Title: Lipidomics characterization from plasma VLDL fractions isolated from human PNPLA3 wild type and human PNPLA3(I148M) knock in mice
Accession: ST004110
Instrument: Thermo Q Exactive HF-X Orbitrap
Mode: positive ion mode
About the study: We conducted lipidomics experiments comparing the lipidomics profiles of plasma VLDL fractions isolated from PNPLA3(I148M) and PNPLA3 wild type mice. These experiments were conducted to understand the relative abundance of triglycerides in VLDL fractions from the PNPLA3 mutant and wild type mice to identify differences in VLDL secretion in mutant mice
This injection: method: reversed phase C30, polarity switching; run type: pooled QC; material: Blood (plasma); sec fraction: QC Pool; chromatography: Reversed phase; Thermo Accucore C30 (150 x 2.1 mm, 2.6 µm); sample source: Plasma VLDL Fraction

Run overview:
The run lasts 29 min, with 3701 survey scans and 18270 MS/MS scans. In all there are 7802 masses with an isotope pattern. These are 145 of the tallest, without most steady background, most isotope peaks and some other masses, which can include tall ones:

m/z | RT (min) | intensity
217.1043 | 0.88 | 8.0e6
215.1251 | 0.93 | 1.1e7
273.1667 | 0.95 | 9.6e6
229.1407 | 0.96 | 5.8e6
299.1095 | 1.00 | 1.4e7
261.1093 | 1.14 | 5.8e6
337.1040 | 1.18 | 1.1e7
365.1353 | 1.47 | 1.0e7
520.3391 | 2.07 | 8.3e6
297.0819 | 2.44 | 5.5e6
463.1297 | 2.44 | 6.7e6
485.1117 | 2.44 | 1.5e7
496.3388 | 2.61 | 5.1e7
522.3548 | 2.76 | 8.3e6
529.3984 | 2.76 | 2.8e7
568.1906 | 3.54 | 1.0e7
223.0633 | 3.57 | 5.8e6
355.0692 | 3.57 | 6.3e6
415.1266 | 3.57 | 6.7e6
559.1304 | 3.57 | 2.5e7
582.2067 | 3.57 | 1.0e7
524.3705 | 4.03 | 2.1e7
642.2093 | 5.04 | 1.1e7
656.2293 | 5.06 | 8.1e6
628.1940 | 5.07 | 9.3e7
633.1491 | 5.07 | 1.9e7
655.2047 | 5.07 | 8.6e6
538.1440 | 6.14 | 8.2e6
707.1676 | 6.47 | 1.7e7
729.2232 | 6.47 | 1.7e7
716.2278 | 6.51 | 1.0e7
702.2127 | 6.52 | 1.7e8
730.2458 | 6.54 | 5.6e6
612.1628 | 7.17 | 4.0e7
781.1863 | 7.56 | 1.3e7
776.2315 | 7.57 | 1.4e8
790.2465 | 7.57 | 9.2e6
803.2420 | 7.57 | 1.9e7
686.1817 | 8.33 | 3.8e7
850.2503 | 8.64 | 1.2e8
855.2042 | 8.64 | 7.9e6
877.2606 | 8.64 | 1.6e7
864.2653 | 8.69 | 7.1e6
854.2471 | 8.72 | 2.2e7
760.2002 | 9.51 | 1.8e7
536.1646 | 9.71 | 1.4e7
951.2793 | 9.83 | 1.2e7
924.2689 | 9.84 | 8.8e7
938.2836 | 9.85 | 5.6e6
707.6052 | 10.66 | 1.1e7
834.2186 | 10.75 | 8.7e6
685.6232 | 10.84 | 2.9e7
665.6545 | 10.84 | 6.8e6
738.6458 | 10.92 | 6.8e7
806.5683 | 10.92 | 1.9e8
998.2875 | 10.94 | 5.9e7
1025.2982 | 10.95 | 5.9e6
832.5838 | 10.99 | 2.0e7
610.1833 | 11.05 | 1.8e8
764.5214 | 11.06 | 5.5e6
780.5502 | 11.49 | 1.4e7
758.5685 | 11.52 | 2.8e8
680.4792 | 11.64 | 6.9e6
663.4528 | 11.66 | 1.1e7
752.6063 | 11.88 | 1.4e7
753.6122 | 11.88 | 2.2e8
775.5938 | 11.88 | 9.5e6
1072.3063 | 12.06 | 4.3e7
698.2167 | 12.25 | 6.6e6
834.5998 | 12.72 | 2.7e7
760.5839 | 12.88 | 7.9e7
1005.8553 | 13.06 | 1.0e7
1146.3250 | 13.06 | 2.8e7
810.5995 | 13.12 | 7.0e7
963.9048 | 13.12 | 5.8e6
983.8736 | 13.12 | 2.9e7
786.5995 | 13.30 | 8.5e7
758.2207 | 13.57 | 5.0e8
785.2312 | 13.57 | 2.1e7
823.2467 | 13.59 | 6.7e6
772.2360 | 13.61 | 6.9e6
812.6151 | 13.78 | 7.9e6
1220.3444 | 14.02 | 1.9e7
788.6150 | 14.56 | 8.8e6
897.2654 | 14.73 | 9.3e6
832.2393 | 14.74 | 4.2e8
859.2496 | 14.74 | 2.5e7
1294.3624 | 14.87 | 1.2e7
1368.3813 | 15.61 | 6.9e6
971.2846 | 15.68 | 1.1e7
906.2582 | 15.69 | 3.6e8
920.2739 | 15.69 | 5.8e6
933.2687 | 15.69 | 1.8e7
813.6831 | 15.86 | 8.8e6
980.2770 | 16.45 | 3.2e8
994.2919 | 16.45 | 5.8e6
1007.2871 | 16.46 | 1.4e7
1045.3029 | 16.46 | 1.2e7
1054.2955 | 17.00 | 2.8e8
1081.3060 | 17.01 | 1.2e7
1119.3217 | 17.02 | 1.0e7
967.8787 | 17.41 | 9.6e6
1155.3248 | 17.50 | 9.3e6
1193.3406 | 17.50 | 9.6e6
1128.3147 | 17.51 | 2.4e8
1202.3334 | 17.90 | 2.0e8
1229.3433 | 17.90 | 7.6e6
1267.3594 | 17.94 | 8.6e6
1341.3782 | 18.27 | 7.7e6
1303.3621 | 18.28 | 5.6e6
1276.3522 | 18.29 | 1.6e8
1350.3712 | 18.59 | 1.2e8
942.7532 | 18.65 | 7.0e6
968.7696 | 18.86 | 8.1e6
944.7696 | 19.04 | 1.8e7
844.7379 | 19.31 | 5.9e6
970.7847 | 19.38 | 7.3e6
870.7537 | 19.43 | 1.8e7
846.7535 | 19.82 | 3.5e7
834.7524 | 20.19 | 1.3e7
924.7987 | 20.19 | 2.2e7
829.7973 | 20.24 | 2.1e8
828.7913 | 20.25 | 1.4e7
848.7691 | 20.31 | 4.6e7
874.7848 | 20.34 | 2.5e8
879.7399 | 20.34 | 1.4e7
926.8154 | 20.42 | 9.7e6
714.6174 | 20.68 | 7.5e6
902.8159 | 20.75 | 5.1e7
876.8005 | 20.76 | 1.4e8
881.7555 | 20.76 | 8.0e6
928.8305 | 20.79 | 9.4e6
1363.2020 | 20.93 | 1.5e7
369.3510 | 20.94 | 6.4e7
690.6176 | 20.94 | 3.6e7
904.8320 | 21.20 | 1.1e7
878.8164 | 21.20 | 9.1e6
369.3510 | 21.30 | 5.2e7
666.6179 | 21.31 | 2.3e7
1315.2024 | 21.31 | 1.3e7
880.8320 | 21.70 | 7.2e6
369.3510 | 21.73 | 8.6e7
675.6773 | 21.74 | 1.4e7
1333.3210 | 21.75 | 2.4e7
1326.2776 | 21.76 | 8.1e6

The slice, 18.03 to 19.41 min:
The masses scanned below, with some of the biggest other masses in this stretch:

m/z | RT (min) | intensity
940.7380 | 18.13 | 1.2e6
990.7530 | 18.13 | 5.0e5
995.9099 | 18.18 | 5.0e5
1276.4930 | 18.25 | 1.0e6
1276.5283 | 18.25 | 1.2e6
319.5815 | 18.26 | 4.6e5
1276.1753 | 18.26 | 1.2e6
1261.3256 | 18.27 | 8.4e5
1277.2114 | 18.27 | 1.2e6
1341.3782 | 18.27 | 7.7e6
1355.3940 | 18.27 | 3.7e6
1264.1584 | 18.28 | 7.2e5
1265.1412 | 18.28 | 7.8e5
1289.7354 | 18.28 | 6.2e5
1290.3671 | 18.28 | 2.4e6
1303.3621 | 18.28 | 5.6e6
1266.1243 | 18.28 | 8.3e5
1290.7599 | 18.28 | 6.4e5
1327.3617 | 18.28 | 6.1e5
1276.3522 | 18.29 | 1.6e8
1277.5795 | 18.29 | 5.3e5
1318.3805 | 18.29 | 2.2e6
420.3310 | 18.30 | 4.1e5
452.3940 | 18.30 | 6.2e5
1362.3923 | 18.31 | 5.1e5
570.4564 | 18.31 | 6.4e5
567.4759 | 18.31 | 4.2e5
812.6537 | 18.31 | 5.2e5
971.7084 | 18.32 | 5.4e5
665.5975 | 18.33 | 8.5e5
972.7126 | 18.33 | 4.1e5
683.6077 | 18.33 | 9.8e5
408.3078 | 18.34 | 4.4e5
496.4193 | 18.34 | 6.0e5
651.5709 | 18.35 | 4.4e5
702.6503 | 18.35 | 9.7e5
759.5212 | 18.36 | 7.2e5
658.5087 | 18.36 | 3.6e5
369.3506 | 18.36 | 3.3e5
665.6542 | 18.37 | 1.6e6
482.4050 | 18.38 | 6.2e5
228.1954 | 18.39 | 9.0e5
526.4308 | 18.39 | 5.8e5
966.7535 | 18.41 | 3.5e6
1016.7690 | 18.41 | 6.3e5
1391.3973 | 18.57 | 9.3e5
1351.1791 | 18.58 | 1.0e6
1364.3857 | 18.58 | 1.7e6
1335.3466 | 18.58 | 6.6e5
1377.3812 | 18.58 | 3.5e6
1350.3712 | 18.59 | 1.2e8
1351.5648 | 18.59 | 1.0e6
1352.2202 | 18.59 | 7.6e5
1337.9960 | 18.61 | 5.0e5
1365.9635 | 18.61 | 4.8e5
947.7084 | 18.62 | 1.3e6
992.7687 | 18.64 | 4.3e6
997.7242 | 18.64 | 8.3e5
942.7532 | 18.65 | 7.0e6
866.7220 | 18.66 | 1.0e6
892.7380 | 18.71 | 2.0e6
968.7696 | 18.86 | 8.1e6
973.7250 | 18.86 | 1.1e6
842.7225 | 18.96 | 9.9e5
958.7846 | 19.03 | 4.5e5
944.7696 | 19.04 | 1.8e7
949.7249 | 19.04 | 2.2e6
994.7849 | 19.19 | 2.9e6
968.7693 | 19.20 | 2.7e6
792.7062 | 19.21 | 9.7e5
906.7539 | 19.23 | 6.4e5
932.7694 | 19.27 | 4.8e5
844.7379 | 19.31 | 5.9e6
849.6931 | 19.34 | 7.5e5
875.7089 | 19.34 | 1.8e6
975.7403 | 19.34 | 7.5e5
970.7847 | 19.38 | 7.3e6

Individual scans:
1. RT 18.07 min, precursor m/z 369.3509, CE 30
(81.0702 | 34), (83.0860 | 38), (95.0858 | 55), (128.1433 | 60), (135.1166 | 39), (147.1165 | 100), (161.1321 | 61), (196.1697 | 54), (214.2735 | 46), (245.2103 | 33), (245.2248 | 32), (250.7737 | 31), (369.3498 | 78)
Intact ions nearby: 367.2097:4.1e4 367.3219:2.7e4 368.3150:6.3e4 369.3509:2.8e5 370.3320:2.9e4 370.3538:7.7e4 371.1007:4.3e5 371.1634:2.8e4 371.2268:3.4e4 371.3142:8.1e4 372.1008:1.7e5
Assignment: Tentative composition C27H45+. The call may need more than this one scan. Estimated probability 0.60.
Fragment ions:
  m/z 81.0702 C6H9+
  m/z 83.0860 C6H11+
  m/z 95.0858 C7H11+
  m/z 135.1166 C10H15+
  m/z 147.1165 C11H15+
  m/z 161.1321 C12H17+
  m/z 369.3498 C27H45+ precursor

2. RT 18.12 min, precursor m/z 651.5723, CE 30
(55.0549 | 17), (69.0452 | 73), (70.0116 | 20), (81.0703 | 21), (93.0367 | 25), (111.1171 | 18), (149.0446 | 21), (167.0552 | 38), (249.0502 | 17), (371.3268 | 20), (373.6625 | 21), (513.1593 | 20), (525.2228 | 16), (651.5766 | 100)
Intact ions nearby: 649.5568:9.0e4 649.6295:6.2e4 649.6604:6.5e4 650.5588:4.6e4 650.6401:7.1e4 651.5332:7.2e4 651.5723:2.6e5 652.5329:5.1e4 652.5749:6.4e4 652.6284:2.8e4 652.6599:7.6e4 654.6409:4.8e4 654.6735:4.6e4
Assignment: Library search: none. No formula scored well. By mass alone: 149.0446 C5H9O5+, 111.1171 C8H15+, 81.0703 C6H9+, 69.0452 C3H5N2+.

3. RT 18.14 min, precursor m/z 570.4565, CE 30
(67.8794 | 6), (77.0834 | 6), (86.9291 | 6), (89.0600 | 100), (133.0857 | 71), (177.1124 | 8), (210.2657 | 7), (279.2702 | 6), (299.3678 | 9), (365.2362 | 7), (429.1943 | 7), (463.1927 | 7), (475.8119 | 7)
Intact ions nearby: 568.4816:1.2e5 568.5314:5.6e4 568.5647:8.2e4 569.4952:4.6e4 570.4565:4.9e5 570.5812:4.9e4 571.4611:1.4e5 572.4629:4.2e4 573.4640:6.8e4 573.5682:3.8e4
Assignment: Tentative composition C29H64NO9+. The call may need more than this one scan. Estimated probability 0.76.
Fragment ions:
  m/z 89.0600 C4H9O2+
  m/z 133.0857 C6H13O3+
  m/z 177.1124 C8H17O4+

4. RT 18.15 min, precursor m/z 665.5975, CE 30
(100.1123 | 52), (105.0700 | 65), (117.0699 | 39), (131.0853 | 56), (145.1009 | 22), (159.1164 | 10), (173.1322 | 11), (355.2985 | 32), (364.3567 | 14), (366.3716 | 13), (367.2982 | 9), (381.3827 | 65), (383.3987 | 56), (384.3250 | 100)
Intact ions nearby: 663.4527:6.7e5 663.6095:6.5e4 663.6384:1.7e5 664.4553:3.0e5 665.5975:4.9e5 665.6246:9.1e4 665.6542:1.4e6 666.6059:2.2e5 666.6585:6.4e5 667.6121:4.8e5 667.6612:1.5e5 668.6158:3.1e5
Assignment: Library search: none. No formula scored well. By mass alone: 173.1322 C13H17+, 145.1009 C11H13+, 131.0853 C10H11+, 117.0699 C9H9+, 105.0700 C8H9+, 100.1123 C6H14N+. The spectrum may be mixed.

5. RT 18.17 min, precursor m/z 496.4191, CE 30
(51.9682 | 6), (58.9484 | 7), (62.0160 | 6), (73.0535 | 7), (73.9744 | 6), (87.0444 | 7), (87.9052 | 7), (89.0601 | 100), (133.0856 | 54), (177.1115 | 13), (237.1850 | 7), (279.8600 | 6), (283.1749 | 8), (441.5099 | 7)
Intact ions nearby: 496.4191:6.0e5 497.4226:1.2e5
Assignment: Ion C26H58NO7+, likely [M+NH4]+ of C26H54O7; structure open. Estimated probability 0.87.
Fragment ions:
  m/z 87.0444 C4H7O2+
  m/z 237.1850 C15H25O2+
  m/z 283.1749 C12H27O7+

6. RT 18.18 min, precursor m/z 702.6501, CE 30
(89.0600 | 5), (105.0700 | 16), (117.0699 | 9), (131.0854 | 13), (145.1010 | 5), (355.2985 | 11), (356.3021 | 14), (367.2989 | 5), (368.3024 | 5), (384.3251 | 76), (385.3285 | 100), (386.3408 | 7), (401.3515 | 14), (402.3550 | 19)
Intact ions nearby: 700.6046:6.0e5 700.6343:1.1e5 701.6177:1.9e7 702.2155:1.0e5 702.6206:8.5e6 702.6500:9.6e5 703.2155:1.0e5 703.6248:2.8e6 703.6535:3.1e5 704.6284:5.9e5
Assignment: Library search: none. No formula scored well. By mass alone: 145.1010 C11H13+, 131.0854 C10H11+, 117.0699 C9H9+, 105.0700 C8H9+. The spectrum may be mixed.

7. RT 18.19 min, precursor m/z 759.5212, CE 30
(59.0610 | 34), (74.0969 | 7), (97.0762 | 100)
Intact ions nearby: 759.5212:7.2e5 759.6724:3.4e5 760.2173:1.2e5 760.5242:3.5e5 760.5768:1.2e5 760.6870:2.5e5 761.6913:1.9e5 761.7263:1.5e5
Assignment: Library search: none. No formula scored well. By mass alone: 97.0762 C5H9N2+, 74.0969 C4H12N+.

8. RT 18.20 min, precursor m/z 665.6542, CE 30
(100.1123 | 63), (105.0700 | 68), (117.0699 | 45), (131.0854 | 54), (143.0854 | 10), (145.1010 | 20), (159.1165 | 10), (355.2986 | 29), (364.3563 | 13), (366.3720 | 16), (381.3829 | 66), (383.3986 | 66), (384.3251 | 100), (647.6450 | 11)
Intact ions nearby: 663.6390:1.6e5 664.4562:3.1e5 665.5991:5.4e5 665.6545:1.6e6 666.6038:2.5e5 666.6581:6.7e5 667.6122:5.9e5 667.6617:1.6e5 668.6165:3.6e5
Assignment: Ion C42H85N2O3+, likely [M+H]+ of C42H84N2O3; structure open.

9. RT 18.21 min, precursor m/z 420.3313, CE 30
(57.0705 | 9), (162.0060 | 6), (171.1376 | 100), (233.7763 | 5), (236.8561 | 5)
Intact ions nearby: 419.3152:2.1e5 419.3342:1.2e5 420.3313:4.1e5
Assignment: The ion is C22H46NO6+. Estimated probability 0.93.
Fragment ions:
  m/z 57.0705 C4H9+
  m/z 171.1376 C10H19O2+
Structure candidates for C22H42O6 [M+NH4]+, most likely first:
  Triethylene glycol bis(2-ethylhexanoate), CCCCC(CC)C(=O)OCCOCCOCCOC(=O)C(CC)CCCC 0.18
  2-[2-[2-(2-ethylhexanoyloxy)ethoxy]ethoxy]ethyl octanoate, CCCCCCCC(=O)OCCOCCOCCOC(=O)C(CC)CCCC 0.05
  not listed 0.77

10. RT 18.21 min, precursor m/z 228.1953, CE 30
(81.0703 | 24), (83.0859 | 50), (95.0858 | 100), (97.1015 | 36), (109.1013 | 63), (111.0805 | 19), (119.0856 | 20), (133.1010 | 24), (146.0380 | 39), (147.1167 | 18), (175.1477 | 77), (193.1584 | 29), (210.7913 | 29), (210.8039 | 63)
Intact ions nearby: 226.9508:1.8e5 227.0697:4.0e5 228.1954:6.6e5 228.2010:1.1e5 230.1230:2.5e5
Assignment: The ion is C13H26NO2+. Estimated probability 1.00.
Fragment ions:
  m/z 81.0703 C6H9+
  m/z 83.0859 C6H11+
  m/z 95.0858 C7H11+
  m/z 97.1015 C7H13+
  m/z 109.1013 C8H13+
  m/z 111.0805 C7H11O+
  m/z 119.0856 C9H11+
  m/z 133.1010 C10H13+
  m/z 147.1167 C11H15+
  m/z 175.1477 C13H19+ (2 H2O + NH3 lost)
  m/z 193.1584 C13H21O+ (H2O + NH3 lost)

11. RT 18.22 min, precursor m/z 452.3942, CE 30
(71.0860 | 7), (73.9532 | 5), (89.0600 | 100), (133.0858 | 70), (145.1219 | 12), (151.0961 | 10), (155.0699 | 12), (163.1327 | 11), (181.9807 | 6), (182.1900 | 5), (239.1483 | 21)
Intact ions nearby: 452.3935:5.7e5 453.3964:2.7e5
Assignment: Tentatively CCCCCCCCCCCCCCOCCOCCOCCOCCOCCO or a related isomer (C24H50O6, [M+NH4]+). Estimated probability 0.52. Class: Organooxygen compounds.
Fragment ions:
  m/z 71.0860 C5H11+
  m/z 145.1219 C8H17O2+
  m/z 151.0961 C6H15O4+
  m/z 155.0699 C8H11O3+
  m/z 163.1327 C8H19O3+
  m/z 182.1900 C12H24N+
  m/z 239.1483 C10H23O6+
Structure candidates for C24H50O6 [M+NH4]+, most likely first:
  CCCCCCCCCCCCCCOCCOCCOCCOCCOCCO 0.42
  not listed 0.58

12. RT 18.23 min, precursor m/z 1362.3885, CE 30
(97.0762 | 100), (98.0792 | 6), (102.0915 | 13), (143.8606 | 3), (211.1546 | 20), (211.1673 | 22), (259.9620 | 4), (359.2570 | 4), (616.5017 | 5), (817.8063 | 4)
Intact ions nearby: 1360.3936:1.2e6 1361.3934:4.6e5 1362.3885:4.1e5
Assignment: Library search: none. No formula scored well. By mass alone: 102.0915 C5H12NO+, 97.0762 C5H9N2+.

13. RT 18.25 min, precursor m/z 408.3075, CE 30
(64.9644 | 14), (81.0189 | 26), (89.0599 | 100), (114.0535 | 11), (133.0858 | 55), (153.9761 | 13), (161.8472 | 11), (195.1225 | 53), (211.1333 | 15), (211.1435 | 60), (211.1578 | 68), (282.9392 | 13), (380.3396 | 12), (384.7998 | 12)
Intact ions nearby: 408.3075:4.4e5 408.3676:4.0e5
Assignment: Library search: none. No formula scored well. By mass alone: 133.0858 C6H13O3+, 89.0599 C4H9O2+.

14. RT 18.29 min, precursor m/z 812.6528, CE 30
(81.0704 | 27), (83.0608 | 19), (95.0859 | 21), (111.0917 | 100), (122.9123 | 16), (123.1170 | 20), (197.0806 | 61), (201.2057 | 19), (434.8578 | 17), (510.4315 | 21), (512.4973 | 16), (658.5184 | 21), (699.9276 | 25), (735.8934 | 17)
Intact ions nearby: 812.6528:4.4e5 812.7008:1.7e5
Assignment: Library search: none. No formula scored well. By mass alone: 123.1170 C9H15+, 111.0917 C6H11N2+, 95.0859 C7H11+, 83.0608 C4H7N2+, 81.0704 C6H9+.

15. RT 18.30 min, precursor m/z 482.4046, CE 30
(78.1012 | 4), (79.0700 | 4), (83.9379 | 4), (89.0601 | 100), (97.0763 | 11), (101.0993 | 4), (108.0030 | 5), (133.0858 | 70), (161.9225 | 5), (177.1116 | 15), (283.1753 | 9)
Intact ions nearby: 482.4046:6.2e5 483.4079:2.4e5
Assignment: Ion C25H56NO7+, likely [M+NH4]+ of C25H52O7; structure open. Estimated probability 0.91. Class: Organooxygen compounds.
Fragment ions:
  m/z 283.1753 C12H27O7+
Structure candidates for C25H52O7 [M+NH4]+, most likely first:
  CCCCCCCCCCCCCOCCOCCOCCOCCOCCOCCO 0.28
  CCCCCCCCCCCC(C)OCCOCCOCCOCCOCCOCCO (in silico) 0.06
  not listed 0.66

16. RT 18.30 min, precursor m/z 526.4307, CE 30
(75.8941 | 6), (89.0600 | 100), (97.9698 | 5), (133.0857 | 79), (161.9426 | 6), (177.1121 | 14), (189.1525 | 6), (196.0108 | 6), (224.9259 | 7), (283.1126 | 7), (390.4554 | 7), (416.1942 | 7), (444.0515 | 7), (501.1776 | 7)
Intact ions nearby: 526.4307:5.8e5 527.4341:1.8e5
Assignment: Ion C27H60NO8+, likely [M+NH4]+ of C27H56O8; structure open. Estimated probability 0.92. Class: Organooxygen compounds.
Structure candidates for C27H56O8 [M+NH4]+, most likely first:
  CCCCCCCCCCCCCOCCOCCOCCOCCOCCOCCOCCO 0.19
  CCCCCCCCCCCC(C)OCCOCCOCCOCCOCCOCCOCCO (in silico) 0.10
  not listed 0.71

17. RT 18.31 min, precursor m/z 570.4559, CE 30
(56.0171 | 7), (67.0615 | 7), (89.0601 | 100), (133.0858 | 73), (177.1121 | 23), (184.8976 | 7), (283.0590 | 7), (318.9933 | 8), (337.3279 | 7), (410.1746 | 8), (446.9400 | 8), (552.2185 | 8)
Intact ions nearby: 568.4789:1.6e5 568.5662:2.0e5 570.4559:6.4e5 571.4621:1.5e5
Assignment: Ion C29H64NO9+, likely [M+NH4]+ of C29H60O9; structure open. Estimated probability 0.91. Class: Organooxygen compounds.
Fragment ions:
  m/z 89.0601 C4H9O2+
  m/z 133.0858 C6H13O3+
  m/z 177.1121 C8H17O4+
Structure candidates for C29H60O9 [M+NH4]+, most likely first:
  CCCCCCCCCCCC(C)OCCOCCOCCOCCOCCOCCOCCOCCO 0.26
  CCCCCCCCCCCCCOCCOCCOCCOCCOCCOCCOCCOCCO 0.14
  CCCCCCCCCCC(CC)OCCOCCOCCOCCOCCOCCOCCOCCO (in silico) 0.04
  CCCCCCC(CCCCCC)OCCOCCOCCOCCOCCOCCOCCOCCO (in silico) 0.03
  not listed 0.53

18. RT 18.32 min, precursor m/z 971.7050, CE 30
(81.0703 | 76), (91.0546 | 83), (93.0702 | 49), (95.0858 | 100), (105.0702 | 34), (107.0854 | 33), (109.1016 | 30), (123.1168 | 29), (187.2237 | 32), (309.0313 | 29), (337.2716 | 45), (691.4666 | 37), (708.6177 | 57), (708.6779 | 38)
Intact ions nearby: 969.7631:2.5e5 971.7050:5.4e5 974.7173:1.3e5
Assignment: Tentative composition C63H96NaO6+.
Fragment ions:
  m/z 81.0703 C6H9+
  m/z 91.0546 C7H7+
  m/z 93.0702 C7H9+
  m/z 95.0858 C7H11+
  m/z 105.0702 C8H9+
  m/z 107.0854 C8H11+
  m/z 109.1016 C8H13+
  m/z 123.1168 C9H15+
  m/z 337.2716 C19H38NaO3+
  m/z 708.6177 C49H81NaO+•

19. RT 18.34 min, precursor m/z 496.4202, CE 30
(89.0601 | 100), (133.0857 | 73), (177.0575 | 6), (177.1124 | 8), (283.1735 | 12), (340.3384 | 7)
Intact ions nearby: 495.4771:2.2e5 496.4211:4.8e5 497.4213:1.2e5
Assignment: Ion C26H58NO7+, likely [M+NH4]+ of C26H54O7; structure open. Estimated probability 0.90. Class: Organooxygen compounds.

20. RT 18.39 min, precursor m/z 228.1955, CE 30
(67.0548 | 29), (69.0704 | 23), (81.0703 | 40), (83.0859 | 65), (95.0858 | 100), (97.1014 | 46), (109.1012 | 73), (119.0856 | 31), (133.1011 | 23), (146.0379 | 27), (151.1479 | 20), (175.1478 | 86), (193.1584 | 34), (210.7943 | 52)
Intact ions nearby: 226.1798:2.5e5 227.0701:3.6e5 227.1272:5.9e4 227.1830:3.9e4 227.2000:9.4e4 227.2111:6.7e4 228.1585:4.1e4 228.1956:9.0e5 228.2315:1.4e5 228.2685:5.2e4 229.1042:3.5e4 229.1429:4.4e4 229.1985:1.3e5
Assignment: The ion is C13H26NO2+. Estimated probability 1.00. Class: Fatty Acyls.
Fragment ions:
  m/z 67.0548 C5H7+
  m/z 69.0704 C5H9+
  m/z 81.0703 C6H9+
  m/z 83.0859 C6H11+
  m/z 95.0858 C7H11+
  m/z 97.1014 C7H13+
  m/z 109.1012 C8H13+
  m/z 119.0856 C9H11+
  m/z 133.1011 C10H13+
  m/z 151.1479 C11H19+ (C2H7NO2 lost)
  m/z 175.1478 C13H19+ (2 H2O + NH3 lost)
  m/z 193.1584 C13H21O+ (H2O + NH3 lost)

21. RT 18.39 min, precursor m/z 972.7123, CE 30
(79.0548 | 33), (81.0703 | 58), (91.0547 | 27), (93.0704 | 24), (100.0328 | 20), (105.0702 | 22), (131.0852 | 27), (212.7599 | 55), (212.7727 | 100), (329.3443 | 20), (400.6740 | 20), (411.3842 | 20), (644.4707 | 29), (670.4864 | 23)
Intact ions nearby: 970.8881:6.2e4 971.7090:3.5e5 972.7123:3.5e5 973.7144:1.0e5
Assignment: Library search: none. No formula scored well. By mass alone: 131.0852 C10H11+, 105.0702 C8H9+, 93.0704 C7H9+, 91.0547 C7H7+, 81.0703 C6H9+, 79.0548 C6H7+.

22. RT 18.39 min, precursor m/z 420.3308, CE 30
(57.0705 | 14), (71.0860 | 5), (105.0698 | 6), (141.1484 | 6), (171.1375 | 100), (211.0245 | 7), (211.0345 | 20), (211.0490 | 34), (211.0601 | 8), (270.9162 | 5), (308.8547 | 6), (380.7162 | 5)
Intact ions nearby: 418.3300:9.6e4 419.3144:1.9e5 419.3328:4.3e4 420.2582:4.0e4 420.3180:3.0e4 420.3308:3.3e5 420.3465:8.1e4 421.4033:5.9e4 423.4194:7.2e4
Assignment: Likely Triethylene glycol bis(2-ethylhexanoate), CCCCC(CC)C(=O)OCCOCCOCCOC(=O)C(CC)CCCC or a close isomer (C22H42O6, [M+NH4]+). Estimated probability 0.74.
Fragment ions:
  m/z 57.0705 C4H9+
  m/z 71.0860 C5H11+
  m/z 105.0698 C8H9+
  m/z 171.1375 C10H19O2+
Structure candidates for C22H42O6 [M+NH4]+, most likely first:
  Triethylene glycol bis(2-ethylhexanoate), CCCCC(CC)C(=O)OCCOCCOCCOC(=O)C(CC)CCCC 0.25
  2-[2-(2-octanoyloxyethoxy)ethoxy]ethyl octanoate, CCCCCCCC(=O)OCCOCCOCCOC(=O)CCCCCCC 0.03
  CCCC(CCC)C(=O)OCCOCCOCCOC(=O)C(CCC)CCC (in silico) 0.03
  not listed 0.69

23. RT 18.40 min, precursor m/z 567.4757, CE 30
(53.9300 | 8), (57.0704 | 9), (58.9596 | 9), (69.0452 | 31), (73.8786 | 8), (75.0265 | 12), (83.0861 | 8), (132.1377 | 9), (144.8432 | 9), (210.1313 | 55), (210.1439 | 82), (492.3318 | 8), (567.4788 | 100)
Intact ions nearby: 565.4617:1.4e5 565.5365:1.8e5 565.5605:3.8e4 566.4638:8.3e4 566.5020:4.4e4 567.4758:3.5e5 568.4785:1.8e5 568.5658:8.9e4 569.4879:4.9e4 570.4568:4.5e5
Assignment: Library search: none. No formula scored well. By mass alone: 69.0452 C3H5N2+, 57.0704 C4H9+.

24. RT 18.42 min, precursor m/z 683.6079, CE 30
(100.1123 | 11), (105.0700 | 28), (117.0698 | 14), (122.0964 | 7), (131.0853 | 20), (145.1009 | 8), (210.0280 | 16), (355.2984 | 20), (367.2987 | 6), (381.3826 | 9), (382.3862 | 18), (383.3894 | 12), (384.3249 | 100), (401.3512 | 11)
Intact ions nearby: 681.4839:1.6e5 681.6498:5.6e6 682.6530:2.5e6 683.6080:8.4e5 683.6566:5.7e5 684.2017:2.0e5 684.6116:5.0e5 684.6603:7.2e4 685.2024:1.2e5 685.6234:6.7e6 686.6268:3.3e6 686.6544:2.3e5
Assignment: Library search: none. No formula scored well. By mass alone: 145.1009 C11H13+, 131.0853 C10H11+, 122.0964 C8H12N+, 117.0698 C9H9+, 105.0700 C8H9+, 100.1123 C6H14N+.

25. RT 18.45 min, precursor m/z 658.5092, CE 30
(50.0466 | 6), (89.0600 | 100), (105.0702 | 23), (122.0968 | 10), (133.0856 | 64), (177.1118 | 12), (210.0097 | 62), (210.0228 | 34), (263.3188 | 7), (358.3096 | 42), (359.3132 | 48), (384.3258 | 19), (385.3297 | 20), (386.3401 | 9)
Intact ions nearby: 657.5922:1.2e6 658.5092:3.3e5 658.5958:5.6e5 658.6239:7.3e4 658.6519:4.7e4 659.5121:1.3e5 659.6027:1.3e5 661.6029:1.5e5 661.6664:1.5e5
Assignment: Ion C33H72NO11+, likely [M+NH4]+ of C33H68O11; structure open. The spectrum may be mixed.

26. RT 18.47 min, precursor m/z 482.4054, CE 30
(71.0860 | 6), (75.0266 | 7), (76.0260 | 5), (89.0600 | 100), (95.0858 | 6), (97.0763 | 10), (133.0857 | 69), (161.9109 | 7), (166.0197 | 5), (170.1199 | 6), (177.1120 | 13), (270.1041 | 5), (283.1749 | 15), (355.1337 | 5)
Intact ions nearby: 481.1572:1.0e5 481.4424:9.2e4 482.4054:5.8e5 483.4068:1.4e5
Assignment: Ion C25H56NO7+, likely [M+NH4]+ of C25H52O7; structure open. Estimated probability 0.95. Class: Organooxygen compounds.
Fragment ions:
  m/z 71.0860 C5H11+
  m/z 95.0858 C7H11+
  m/z 283.1749 C12H27O7+
Structure candidates for C25H52O7 [M+NH4]+, most likely first:
  CCCCCCCCCCCCCOCCOCCOCCOCCOCCOCCO 0.50
  not listed 0.50

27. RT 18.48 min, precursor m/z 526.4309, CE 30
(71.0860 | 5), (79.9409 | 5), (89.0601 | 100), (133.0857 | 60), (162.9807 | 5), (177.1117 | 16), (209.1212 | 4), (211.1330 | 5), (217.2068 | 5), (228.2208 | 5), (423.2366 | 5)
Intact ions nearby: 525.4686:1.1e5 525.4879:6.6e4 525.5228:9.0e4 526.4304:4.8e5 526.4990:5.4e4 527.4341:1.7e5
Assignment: Ion C27H60NO8+, likely [M+NH4]+ of C27H56O8; structure open. Estimated probability 0.94. Class: Organooxygen compounds.
Fragment ions:
  m/z 71.0860 C5H11+
  m/z 211.1330 C12H19O3+
Structure candidates for C27H56O8 [M+NH4]+, most likely first:
  CCCCCCCCCCCCCOCCOCCOCCOCCOCCOCCOCCO 0.19
  CCCCCCCCCCCC(C)OCCOCCOCCOCCOCCOCCOCCO (in silico) 0.10
  not listed 0.71

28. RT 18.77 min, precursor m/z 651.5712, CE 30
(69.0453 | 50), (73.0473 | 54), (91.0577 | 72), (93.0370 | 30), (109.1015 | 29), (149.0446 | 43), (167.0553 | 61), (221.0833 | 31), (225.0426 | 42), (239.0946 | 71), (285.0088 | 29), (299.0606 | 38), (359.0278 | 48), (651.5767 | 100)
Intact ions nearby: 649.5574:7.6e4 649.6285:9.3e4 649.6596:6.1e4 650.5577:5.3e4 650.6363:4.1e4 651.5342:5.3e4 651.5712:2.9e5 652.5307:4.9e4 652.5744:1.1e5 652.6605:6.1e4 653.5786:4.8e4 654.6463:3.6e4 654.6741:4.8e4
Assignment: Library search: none. No formula scored well. By mass alone: 149.0446 C5H9O5+, 109.1015 C8H13+, 69.0453 C3H5N2+.

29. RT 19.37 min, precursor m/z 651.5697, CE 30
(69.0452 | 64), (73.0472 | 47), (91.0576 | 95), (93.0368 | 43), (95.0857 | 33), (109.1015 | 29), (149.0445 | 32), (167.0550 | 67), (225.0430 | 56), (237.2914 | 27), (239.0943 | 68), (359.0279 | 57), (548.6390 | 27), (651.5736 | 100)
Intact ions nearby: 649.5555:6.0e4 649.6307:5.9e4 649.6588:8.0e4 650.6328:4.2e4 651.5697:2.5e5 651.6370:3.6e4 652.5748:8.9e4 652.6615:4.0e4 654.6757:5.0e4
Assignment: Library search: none. No formula scored well. By mass alone: 149.0445 C5H9O5+, 109.1015 C8H13+, 95.0857 C7H11+, 69.0452 C3H5N2+.

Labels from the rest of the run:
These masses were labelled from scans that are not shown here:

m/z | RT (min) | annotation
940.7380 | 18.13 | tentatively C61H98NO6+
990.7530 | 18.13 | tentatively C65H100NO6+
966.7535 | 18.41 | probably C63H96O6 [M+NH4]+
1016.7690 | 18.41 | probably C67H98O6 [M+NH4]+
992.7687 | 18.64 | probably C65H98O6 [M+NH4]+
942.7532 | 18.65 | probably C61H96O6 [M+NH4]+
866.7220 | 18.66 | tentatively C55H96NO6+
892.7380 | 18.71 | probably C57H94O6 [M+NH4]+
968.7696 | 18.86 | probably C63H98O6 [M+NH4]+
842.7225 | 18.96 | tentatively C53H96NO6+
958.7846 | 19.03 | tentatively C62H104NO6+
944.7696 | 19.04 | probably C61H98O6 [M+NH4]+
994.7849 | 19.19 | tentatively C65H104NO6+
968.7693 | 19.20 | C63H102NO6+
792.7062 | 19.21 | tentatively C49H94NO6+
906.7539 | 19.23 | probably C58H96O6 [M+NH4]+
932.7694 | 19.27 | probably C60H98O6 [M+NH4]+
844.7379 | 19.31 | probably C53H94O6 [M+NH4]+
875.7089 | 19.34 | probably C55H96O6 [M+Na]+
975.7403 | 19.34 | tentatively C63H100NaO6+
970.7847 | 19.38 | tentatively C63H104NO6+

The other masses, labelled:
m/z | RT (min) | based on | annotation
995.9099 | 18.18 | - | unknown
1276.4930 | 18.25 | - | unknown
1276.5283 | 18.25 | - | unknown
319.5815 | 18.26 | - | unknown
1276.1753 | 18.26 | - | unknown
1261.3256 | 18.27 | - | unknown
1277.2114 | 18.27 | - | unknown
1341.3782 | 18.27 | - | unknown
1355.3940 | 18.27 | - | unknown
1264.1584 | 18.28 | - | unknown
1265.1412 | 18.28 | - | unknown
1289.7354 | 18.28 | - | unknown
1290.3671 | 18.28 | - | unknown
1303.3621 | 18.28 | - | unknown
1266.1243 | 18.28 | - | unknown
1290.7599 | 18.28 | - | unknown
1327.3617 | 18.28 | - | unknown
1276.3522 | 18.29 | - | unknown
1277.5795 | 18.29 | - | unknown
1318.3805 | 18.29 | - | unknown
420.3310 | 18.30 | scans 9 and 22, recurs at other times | likely Triethylene glycol bis(2-ethylhexanoate) or an isomer, C22H42O6 [M+NH4]+, usually a lab contaminant (perhaps background, or a peak's tail)
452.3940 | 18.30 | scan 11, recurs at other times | tentatively CCCCCCCCCCCCCCOCCOCCOCCOCCOCCO or an isomer, C24H50O6 [M+NH4]+, usually a lab contaminant (perhaps background, or a peak's tail)
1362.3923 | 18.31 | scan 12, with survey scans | probably an isotope peak of 1361.3915
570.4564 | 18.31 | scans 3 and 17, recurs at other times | probably C29H60O9 [M+NH4]+ (perhaps background, or a peak's tail)
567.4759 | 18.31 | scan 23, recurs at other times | unknown (perhaps background, or a peak's tail)
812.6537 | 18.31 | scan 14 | unknown
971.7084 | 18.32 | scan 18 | tentatively C63H96NaO6+
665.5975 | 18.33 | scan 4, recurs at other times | unknown (perhaps background, or a peak's tail)
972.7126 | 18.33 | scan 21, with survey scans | probably an isotope peak of 971.7084
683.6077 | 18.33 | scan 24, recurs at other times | unknown (perhaps background, or a peak's tail)
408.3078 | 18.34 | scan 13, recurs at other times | unknown (perhaps background, or a peak's tail)
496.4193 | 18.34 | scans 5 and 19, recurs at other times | probably C26H54O7 [M+NH4]+ (perhaps background, or a peak's tail)
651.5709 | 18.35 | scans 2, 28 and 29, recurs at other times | unknown (perhaps background, or a peak's tail)
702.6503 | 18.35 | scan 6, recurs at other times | unknown (perhaps background, or a peak's tail)
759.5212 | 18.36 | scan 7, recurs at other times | unknown (perhaps background, or a peak's tail)
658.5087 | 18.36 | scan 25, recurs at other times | probably C33H68O11 [M+NH4]+ (the spectrum may be mixed) (perhaps background, or a peak's tail)
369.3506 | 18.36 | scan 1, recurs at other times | tentatively C27H45+ (perhaps background, or a peak's tail)
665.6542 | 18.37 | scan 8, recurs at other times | probably C42H84N2O3 [M+H]+ (perhaps background, or a peak's tail)
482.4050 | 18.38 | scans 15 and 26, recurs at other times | probably C25H52O7 [M+NH4]+ (perhaps background, or a peak's tail)
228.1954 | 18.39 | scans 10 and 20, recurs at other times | C13H26NO2+ (perhaps background, or a peak's tail)
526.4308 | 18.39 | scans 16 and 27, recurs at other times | probably C27H56O8 [M+NH4]+ (perhaps background, or a peak's tail)
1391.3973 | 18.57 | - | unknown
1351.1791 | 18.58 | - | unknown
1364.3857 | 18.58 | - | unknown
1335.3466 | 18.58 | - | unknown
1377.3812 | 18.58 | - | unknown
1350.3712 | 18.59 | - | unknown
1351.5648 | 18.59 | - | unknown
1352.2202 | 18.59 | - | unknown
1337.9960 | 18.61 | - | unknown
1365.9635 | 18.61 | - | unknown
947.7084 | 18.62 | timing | probably [M+Na]+ of the molecule that gives 942.7532 (C61H96O6)
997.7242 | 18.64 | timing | probably [M+Na]+ of the molecule that gives 992.7687 (C65H98O6)
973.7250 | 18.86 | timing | probably [M+Na]+ of the molecule that gives 968.7696 (C63H98O6)
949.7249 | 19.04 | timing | probably [M+Na]+ of the molecule that gives 944.7696 (C61H98O6)
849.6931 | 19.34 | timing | probably [M+Na]+ of the molecule that gives 844.7379 (C53H94O6)

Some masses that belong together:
- At 18.64 min, 2 masses probably come from one molecule, C65H98O6: 992.7687 [M+NH4]+ and 997.7242 [M+Na]+.
- At 18.65 min, 2 masses probably come from one molecule, C61H96O6: 942.7532 [M+NH4]+ and 947.7084 [M+Na]+.
- At 18.86 min, 2 masses probably come from one molecule, C63H98O6: 968.7696 [M+NH4]+ and 973.7250 [M+Na]+.
- At 19.04 min, 2 masses probably come from one molecule, C61H98O6: 944.7696 [M+NH4]+ and 949.7249 [M+Na]+.
- At 19.31 min, 2 masses probably come from one molecule, C53H94O6: 844.7379 [M+NH4]+ and 849.6931 [M+Na]+.